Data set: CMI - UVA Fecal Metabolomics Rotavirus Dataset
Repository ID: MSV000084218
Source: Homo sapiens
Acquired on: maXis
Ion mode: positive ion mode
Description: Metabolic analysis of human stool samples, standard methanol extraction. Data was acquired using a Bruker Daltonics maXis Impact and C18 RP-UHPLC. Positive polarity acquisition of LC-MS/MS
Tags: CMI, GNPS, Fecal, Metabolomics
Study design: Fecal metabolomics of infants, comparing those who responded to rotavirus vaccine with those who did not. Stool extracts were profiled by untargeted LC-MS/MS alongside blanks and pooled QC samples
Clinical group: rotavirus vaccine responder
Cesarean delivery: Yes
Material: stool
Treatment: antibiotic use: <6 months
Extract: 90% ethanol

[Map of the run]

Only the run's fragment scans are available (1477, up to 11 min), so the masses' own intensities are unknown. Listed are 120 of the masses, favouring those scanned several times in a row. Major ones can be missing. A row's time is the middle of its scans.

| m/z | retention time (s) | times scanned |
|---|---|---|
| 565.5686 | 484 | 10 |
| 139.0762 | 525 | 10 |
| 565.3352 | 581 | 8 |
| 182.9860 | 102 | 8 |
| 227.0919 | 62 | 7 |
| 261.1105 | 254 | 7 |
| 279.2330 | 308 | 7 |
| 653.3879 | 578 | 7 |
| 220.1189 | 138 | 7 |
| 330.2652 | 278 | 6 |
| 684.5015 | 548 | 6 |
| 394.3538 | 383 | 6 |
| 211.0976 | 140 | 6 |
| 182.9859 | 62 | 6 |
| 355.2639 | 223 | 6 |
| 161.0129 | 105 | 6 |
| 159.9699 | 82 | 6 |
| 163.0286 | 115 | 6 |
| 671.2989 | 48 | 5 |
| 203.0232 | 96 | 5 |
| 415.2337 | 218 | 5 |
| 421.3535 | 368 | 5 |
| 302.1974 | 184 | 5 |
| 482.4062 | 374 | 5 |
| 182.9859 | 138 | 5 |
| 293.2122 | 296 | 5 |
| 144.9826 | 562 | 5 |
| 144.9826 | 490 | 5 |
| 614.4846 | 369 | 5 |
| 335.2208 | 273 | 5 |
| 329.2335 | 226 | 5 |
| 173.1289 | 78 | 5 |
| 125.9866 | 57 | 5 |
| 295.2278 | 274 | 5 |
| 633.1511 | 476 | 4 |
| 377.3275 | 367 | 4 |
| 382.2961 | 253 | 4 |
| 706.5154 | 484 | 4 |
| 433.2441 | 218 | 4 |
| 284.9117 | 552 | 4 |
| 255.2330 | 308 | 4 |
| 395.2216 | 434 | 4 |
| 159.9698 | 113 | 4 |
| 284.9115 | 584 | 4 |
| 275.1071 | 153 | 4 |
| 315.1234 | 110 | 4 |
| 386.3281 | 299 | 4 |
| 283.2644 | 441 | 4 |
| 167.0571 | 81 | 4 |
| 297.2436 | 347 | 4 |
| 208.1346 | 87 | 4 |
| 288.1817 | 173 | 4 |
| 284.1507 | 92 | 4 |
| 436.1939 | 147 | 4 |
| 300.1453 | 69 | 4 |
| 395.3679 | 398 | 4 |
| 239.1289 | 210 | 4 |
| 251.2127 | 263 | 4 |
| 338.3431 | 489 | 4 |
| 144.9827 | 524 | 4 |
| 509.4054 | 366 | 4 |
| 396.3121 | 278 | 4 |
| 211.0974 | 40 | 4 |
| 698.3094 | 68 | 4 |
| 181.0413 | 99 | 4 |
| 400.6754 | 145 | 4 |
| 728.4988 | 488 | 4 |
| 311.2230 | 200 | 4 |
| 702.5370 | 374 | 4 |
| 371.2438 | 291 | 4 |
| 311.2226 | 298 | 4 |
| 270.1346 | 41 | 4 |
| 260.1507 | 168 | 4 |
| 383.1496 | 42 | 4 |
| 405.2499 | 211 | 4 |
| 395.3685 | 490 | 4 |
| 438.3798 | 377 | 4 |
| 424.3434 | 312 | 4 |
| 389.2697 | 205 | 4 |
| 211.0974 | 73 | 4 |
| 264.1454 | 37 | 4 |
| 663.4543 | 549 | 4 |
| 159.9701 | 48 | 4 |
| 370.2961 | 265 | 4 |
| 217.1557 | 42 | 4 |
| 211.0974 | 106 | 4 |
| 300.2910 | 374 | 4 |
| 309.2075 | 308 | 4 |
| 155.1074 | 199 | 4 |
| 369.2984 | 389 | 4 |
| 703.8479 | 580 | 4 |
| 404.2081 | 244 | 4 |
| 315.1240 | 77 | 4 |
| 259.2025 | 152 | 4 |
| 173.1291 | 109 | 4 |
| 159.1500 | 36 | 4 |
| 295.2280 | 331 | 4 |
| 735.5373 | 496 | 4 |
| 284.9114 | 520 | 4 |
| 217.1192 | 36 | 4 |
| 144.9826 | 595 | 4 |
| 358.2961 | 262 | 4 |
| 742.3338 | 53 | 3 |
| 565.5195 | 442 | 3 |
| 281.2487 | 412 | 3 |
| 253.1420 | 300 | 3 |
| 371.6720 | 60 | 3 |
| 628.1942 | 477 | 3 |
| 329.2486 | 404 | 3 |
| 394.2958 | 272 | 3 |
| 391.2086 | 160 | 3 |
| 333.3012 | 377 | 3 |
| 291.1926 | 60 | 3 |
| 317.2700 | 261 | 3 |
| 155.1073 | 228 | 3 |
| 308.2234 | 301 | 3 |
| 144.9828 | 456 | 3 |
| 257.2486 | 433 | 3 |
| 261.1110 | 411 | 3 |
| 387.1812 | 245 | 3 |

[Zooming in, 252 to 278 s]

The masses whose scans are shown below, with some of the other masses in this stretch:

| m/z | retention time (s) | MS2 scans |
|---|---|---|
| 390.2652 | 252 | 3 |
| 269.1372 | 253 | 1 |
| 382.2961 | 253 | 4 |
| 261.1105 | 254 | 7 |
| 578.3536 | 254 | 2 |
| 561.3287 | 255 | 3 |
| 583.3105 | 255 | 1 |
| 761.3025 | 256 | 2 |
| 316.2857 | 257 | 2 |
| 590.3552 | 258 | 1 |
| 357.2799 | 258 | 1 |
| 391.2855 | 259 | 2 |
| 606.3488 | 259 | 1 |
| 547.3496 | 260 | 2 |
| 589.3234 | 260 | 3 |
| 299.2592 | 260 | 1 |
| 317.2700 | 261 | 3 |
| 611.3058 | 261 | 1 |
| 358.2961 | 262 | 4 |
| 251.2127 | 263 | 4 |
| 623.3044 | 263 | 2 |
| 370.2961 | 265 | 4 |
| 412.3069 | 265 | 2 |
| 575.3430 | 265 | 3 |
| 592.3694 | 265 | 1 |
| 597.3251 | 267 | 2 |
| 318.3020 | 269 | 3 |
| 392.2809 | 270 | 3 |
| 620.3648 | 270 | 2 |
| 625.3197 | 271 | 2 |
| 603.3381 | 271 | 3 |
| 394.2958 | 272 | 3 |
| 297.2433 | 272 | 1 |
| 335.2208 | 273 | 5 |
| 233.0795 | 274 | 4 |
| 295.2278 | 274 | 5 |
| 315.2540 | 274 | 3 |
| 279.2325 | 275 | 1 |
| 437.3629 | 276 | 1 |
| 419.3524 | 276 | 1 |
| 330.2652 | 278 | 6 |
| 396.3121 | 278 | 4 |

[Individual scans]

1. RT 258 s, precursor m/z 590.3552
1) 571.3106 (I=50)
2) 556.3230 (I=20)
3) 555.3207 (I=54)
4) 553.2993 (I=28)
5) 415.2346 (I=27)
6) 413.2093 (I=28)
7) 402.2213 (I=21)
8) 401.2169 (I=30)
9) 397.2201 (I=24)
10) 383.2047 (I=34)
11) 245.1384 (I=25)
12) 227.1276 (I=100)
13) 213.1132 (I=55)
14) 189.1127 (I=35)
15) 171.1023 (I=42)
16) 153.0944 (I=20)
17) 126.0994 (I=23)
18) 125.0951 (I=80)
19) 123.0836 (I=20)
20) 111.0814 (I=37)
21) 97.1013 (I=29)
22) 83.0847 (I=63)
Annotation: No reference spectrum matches. No formula scored well. By mass alone: 171.1023 C9H15O3+, 97.1013 C7H13+.

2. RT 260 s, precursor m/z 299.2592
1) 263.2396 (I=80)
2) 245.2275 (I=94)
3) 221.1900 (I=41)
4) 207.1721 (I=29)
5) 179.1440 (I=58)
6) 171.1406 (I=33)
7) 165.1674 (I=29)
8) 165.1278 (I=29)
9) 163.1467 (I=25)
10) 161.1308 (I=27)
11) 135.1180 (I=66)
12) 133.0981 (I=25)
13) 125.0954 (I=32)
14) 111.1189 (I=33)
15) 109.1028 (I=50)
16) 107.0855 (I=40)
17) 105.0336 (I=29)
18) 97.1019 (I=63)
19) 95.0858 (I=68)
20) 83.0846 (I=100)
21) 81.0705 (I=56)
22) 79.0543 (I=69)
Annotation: The ion is C18H35O3+.

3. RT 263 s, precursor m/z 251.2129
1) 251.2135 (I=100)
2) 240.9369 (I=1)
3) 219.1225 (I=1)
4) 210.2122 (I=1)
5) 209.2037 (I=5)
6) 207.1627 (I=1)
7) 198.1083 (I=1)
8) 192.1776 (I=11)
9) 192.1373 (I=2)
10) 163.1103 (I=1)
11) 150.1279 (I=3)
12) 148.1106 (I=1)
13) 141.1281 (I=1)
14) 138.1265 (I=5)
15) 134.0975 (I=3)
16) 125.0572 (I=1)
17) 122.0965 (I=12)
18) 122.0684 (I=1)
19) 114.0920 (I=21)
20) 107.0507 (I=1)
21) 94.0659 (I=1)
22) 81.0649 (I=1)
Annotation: Likely formula C15H26N2O ([M+H]+, ion C15H27N2O+). A better scan would help confirm this. Confidence 0.71.
Chance of each structure for C15H26N2O [M+H]+: 6% 7,15-diazatetracyclo[7.7.1.02,7.010,15]heptadecan-4-ol, OC1CCN2CC3CC(CN4CCCCC34)C2C1; 5% spartein-5-ol, OC1CCCN2CC3CC(CN4CCCCC34)C12; 89% something else
Annotated peaks: 94.0659: C6H8N+ loss of C9H19NO; 114.0920: C6H12NO+ loss of C9H15N; 122.0965: C8H12N+ loss of C7H15NO; 134.0975: C9H12N+ loss of C6H15NO; 141.1281: C9H17O+ loss of C6H10N2; 150.1279: C10H16N+ loss of C5H11NO; 251.2135: C15H27N2O+ precursor

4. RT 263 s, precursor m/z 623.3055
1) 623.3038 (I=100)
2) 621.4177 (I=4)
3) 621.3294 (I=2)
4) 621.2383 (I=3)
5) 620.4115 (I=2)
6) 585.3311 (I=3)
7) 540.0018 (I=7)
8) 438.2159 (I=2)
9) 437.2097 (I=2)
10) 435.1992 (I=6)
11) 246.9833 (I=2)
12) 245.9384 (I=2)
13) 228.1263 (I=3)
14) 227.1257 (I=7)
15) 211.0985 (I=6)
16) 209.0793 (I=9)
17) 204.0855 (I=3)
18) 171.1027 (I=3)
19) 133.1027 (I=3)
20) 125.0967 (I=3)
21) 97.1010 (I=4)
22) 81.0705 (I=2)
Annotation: Best ion formula, uncertain: C30H48NaO12+. This ion alone may not settle the call.

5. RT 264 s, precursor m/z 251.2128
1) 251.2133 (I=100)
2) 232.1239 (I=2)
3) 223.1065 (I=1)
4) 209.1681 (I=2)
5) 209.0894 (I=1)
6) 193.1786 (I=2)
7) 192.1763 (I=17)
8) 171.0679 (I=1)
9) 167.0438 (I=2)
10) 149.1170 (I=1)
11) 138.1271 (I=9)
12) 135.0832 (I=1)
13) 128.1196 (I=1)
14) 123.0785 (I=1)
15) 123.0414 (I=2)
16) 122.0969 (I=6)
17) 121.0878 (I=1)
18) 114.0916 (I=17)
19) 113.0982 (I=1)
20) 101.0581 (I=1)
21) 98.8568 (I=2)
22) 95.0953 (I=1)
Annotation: Likely formula C15H26N2O ([M+H]+, ion C15H27N2O+). A better scan would help confirm this. Confidence 0.71.
Chance of each structure for C15H26N2O [M+H]+: 6% 7,15-diazatetracyclo[7.7.1.02,7.010,15]heptadecan-4-ol, OC1CCN2CC3CC(CN4CCCCC34)C2C1; 5% spartein-5-ol, OC1CCCN2CC3CC(CN4CCCCC34)C12; 89% something else
Annotated peaks: 114.0916: C6H12NO+ loss of C9H15N; 122.0969: C8H12N+ loss of C7H15NO; 138.1271: C9H16N+ loss of C6H11NO; 251.2133: C15H27N2O+ precursor

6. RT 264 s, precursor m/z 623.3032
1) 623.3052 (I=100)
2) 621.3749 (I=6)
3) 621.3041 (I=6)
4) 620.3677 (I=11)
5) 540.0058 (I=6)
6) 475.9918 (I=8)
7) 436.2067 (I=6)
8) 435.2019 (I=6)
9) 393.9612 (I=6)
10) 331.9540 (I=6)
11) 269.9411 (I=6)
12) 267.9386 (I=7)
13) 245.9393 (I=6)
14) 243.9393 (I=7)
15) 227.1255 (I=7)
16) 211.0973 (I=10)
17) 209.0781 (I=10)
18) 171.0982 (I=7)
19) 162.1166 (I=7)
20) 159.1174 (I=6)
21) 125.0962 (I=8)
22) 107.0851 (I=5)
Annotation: Best ion formula, uncertain: C39H43O7+. This spectrum alone may not be enough to confirm it.

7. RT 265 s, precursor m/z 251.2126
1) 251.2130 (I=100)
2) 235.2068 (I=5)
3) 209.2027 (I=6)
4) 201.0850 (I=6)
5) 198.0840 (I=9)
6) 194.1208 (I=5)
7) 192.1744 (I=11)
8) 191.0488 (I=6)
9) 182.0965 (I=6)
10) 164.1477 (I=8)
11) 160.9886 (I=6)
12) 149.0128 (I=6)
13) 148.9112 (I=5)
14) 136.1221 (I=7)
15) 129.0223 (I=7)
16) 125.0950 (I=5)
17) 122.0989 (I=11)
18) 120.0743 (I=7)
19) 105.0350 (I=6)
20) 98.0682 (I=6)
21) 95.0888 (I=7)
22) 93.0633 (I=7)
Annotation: Best ion formula, uncertain: C15H27N2O+. A better scan would help confirm this.

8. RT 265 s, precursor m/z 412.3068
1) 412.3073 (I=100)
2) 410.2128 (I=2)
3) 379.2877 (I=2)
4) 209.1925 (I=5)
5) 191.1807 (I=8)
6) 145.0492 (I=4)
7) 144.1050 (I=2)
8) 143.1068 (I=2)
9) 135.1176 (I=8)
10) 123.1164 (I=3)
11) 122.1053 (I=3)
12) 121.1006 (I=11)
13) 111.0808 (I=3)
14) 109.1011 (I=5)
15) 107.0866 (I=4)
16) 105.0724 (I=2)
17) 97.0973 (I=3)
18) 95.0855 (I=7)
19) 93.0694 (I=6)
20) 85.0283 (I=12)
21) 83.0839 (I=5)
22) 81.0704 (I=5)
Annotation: A weak lead: CAR 16:2;O, C23H41NO5, [M+H]+. Confidence 0.52.
Annotated peaks: 81.0704: C6H9+; 85.0283: C4H5O2+; 93.0694: C7H9+; 95.0855: C7H11+; 107.0866: C8H11+; 109.1011: C8H13+; 111.0808: C7H11O+; 121.1006: C9H13+; 123.1164: C9H15+; 135.1176: C10H15+; 143.1068: C8H15O2+; 145.0492: C6H9O4+; 191.1807: C14H23+; 412.3073: C23H42NO5+ precursor

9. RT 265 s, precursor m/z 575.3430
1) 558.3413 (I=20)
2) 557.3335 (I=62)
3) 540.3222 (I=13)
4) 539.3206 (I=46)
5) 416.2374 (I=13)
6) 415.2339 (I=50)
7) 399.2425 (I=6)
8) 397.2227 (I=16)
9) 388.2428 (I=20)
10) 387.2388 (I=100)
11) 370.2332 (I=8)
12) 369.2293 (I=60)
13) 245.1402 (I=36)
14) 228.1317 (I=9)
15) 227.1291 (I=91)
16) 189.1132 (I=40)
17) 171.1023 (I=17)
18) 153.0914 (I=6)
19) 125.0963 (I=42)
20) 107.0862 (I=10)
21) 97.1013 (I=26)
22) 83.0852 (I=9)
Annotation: Best ion formula, uncertain: C29H51O11+.
Annotated peaks: 83.0852: C6H11+; 97.1013: C7H13+; 107.0862: C8H11+; 125.0963: C8H13O+; 153.0914: C9H13O2+; 171.1023: C9H15O3+; 189.1132: C9H17O4+; 227.1291: C12H19O4+; 387.2388: C20H35O7+ loss of C9H16O4; 397.2227: C21H33O7+ loss of C8H18O4; 415.2339: C21H35O8+ loss of C8H16O3; 539.3206: C29H47O9+ loss of 2 H2O; 557.3335: C29H49O10+ loss of H2O; 558.3413: C29H50O10+•

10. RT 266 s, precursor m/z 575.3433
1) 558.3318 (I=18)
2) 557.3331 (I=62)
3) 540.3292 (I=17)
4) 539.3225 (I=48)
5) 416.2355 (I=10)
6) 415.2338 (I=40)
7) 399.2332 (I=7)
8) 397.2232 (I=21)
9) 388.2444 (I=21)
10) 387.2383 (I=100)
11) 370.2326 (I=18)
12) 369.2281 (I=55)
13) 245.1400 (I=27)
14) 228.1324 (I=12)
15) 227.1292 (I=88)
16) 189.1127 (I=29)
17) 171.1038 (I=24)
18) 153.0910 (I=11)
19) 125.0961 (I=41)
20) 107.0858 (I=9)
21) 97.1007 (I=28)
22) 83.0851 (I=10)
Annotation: Best ion formula, uncertain: C29H51O11+.
Annotated peaks: 83.0851: C6H11+; 97.1007: C7H13+; 107.0858: C8H11+; 125.0961: C8H13O+; 153.0910: C9H13O2+; 189.1127: C9H17O4+; 227.1292: C12H19O4+; 369.2281: C20H33O6+; 387.2383: C20H35O7+ loss of C9H16O4; 397.2232: C21H33O7+ loss of C8H18O4; 415.2338: C21H35O8+ loss of C8H16O3; 539.3225: C29H47O9+ loss of 2 H2O; 540.3292: C29H48O9+•; 557.3331: C29H49O10+ loss of H2O

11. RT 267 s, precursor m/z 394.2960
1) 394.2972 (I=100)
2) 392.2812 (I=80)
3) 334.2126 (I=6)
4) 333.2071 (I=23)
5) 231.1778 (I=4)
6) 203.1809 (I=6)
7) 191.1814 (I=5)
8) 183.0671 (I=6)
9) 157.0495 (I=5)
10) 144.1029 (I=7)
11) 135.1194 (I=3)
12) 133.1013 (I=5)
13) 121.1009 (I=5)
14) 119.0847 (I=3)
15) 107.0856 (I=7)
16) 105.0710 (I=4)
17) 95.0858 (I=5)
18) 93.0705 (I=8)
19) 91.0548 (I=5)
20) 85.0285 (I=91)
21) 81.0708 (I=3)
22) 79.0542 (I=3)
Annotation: The ion is C23H40NO4+.

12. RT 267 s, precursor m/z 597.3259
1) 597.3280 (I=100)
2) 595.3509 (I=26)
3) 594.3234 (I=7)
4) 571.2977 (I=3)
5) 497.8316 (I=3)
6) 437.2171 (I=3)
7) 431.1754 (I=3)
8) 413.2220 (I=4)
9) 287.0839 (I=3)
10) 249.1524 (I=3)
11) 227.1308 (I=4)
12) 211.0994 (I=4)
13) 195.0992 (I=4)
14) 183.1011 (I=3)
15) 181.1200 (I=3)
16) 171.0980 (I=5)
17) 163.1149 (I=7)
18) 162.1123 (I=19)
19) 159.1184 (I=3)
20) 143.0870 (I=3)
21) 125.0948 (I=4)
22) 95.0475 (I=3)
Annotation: The ion is C29H50NaO11+. A better scan would help confirm this.

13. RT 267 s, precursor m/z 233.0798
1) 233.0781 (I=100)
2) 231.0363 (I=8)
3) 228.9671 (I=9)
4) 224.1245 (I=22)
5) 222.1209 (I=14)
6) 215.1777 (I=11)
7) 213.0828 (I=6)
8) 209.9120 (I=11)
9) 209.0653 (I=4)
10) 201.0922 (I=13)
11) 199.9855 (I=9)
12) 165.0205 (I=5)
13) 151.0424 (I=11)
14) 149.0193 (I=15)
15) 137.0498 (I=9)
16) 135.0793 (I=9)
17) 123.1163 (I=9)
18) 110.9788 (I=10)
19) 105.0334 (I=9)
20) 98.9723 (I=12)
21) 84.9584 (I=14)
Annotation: Best ion formula, uncertain: C11H14NaO4+. A better scan would help confirm this. Some main peaks are unassigned, so the spectrum may be mixed.

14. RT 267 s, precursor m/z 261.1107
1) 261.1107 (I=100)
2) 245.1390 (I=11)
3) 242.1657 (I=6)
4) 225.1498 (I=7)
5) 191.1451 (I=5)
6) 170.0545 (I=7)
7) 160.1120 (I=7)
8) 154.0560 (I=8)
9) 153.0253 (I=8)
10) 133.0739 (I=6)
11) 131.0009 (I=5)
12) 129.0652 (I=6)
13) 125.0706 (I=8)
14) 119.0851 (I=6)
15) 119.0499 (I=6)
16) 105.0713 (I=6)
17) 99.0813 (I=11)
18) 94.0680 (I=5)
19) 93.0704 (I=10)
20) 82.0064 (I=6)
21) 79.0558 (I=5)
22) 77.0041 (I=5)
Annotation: Best ion formula, uncertain: C13H18NaO4+.

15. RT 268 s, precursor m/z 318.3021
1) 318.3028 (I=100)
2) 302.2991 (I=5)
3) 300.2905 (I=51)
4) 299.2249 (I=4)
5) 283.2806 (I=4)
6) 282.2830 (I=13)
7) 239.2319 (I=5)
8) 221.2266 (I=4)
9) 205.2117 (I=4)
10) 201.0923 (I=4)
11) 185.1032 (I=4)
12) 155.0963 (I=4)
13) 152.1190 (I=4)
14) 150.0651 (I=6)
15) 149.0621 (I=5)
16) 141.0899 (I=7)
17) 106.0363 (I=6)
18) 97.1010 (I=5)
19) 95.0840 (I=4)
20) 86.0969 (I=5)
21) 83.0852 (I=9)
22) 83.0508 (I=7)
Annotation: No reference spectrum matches. Tentative formulas, best first: C18H40NO3+ 0.80. If right, neutral C18H39NO3, [M+H]+. If C18H40NO3+: assigned ions: 300.2905 C18H38NO2+, 221.2266 C16H29+, 97.1010 C7H13+, 86.0969 C5H12N+, 83.0852 C6H11+. Mass differences fit H2O to 300.2905.

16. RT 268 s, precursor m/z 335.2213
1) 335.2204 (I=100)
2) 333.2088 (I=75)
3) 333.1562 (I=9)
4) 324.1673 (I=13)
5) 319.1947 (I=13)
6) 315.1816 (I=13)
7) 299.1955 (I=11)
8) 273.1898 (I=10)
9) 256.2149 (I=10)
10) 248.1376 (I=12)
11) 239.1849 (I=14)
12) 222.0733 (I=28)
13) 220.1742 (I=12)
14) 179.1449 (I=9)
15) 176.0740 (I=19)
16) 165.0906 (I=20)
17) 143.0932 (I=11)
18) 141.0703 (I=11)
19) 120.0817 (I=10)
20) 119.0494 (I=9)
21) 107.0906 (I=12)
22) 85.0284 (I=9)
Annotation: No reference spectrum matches. No formula scored well. By mass alone: 143.0932 C5H11N4O+, 85.0284 C4H5O2+.

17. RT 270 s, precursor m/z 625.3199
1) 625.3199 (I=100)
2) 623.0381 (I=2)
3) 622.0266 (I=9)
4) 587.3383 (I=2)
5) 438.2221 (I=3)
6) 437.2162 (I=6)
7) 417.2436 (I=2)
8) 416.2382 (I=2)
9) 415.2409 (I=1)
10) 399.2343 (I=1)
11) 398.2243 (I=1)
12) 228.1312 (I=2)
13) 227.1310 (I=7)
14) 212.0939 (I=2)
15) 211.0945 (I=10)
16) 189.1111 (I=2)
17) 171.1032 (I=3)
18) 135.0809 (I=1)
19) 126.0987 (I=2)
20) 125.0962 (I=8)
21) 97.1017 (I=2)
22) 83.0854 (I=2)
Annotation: Best ion formula, uncertain: C30H50NaO12+. A better scan would help confirm this.

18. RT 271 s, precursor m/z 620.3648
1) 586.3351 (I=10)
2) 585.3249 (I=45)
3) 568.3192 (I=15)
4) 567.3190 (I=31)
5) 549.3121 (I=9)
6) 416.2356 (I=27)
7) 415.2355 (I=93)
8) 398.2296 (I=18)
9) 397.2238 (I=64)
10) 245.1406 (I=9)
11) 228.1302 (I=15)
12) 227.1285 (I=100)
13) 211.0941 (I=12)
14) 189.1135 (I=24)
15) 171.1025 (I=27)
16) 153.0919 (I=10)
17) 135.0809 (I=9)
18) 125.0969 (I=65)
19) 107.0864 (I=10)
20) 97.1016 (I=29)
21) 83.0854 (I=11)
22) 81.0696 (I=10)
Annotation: Best ion formula, uncertain: C30H54NO12+.
Annotated peaks: 81.0696: C6H9+; 83.0854: C6H11+; 97.1016: C7H13+; 107.0864: C8H11+; 125.0969: C8H13O+; 135.0809: C9H11O+; 153.0919: C9H13O2+; 171.1025: C9H15O3+; 189.1135: C9H17O4+; 227.1285: C12H19O4+; 397.2238: C21H33O7+; 567.3190: C30H47O10+ loss of 2 H2O + NH3

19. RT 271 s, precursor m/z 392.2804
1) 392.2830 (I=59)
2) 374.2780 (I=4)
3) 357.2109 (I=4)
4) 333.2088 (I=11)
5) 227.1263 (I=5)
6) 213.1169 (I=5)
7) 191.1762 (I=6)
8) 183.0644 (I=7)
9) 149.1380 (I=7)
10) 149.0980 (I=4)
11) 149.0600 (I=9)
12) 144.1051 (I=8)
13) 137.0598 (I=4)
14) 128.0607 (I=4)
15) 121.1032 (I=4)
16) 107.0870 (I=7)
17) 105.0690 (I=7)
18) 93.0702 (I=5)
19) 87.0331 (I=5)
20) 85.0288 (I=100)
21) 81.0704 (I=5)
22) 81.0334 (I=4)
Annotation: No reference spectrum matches. Tentative formulas, best first: C23H38NO4+ 0.42. By mass alone: 93.0702 C7H9+, 85.0288 C4H5O2+, 81.0704 C6H9+.

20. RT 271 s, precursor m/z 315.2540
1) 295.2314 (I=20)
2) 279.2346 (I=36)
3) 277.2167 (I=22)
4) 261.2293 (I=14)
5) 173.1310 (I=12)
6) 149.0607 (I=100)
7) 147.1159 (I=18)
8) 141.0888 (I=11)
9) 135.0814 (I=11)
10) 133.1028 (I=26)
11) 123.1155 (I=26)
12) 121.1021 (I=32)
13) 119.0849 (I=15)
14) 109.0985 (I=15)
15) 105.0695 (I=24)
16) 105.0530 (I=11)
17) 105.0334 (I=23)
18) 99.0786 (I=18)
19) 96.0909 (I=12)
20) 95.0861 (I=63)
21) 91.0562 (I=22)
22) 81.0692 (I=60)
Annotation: Likely formula C18H34O4 ([M+H]+, ion C18H35O4+).

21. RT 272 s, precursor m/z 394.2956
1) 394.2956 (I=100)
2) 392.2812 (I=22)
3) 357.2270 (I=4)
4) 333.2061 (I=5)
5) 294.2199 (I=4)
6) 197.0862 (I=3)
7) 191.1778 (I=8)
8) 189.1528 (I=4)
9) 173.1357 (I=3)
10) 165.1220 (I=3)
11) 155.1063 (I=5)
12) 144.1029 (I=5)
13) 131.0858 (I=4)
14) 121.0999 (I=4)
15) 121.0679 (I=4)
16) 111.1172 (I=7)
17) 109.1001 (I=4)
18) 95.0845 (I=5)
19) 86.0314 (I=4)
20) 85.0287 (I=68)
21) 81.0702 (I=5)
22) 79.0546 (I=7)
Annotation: Best ion formula, uncertain: C23H40NO4+. Confidence 0.57.
Annotated peaks: 79.0546: C6H7+; 81.0702: C6H9+; 85.0287: C4H5O2+; 111.1172: C8H15+; 131.0858: C10H11+; 144.1029: C7H14NO2+; 155.1063: C9H15O2+; 394.2956: C23H40NO4+ precursor

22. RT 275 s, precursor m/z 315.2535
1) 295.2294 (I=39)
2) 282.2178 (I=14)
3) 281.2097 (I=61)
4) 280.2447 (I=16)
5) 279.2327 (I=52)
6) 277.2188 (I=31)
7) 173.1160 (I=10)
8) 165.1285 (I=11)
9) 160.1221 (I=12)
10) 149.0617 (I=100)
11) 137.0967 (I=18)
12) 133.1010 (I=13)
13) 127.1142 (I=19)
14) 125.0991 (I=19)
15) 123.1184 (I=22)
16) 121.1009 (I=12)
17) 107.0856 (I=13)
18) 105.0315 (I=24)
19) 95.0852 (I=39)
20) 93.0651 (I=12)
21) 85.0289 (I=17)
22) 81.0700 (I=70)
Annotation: The ion is C18H35O4+. A better scan would help confirm this.

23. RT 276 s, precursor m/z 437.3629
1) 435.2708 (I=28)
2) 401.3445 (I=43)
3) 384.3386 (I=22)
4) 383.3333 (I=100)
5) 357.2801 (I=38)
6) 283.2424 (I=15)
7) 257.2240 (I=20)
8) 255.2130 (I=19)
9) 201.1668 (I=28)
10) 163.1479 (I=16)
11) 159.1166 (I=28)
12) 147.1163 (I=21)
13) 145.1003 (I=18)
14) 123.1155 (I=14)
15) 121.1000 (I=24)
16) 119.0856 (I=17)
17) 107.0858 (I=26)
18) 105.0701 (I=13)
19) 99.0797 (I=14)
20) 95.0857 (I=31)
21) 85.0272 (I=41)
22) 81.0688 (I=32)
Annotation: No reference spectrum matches. No formula scored well. By mass alone: 163.1479 C12H19+, 159.1166 C12H15+, 119.0856 C9H11+, 107.0858 C8H11+, 105.0701 C8H9+, 95.0857 C7H11+.

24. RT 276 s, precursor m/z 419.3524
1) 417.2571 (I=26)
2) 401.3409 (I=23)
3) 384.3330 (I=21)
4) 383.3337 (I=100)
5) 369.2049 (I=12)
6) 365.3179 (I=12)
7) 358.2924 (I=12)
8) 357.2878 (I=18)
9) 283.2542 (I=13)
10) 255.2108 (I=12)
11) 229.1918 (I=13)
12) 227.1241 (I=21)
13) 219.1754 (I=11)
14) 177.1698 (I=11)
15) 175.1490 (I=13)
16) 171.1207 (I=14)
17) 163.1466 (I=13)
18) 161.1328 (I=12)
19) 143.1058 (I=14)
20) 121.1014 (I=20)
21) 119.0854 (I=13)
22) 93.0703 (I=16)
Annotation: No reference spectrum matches. No formula scored well. Mass differences fit H2O to 401.3409. By mass alone: 161.1328 C12H17+, 121.1014 C9H13+, 119.0854 C9H11+, 93.0703 C7H9+.

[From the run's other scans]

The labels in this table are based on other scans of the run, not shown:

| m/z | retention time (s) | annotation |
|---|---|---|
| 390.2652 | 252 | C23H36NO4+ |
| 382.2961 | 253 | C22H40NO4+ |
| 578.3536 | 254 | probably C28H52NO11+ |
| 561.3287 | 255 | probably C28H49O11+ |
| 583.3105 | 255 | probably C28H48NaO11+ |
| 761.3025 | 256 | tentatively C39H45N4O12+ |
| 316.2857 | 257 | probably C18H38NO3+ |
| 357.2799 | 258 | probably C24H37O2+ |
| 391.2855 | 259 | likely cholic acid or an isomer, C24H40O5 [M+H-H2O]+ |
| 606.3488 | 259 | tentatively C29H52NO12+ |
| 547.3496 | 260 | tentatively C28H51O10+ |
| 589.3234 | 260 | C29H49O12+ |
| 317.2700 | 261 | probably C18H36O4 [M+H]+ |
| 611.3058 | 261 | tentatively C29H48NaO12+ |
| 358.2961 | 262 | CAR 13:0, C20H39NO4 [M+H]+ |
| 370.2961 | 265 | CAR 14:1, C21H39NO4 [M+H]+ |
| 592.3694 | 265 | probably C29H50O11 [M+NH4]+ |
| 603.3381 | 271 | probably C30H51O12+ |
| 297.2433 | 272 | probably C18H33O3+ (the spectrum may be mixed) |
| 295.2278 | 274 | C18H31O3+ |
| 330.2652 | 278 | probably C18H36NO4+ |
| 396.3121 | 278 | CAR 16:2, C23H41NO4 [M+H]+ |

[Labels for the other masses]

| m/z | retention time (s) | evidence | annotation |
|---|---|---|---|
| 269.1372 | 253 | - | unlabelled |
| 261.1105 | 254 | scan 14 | tentatively C13H18NaO4+ |
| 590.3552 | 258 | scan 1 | unlabelled |
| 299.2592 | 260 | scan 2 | probably C18H35O3+ |
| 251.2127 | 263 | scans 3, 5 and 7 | probably C15H26N2O [M+H]+ |
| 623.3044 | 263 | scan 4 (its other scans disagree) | tentatively C30H48NaO12+ |
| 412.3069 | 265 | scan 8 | tentatively CAR 16:2;O, C23H41NO5 [M+H]+ |
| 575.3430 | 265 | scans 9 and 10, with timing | probably [M+H]+ of the molecule that gives 592.3694 (C29H50O11) |
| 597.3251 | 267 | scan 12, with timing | probably [M+Na]+ of the molecule that gives 592.3694 (C29H50O11) |
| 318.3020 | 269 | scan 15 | unlabelled |
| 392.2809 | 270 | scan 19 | unlabelled |
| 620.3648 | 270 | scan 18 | tentatively C30H54NO12+ |
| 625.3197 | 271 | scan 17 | tentatively C30H50NaO12+ |
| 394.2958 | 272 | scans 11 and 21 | probably C23H40NO4+ |
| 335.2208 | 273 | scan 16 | unlabelled |
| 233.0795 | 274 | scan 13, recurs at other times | tentatively C11H14NaO4+ (the spectrum may be mixed) (perhaps background, or a peak's tail) |
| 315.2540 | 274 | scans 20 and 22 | probably C18H34O4 [M+H]+ |
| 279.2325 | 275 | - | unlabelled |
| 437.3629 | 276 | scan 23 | unlabelled |
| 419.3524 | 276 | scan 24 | unlabelled |

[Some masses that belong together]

- At 265 s, 3 masses probably come from one molecule, C29H50O11: 592.3694 [M+NH4]+, 575.3430 [M+H]+ and 597.3251 [M+Na]+.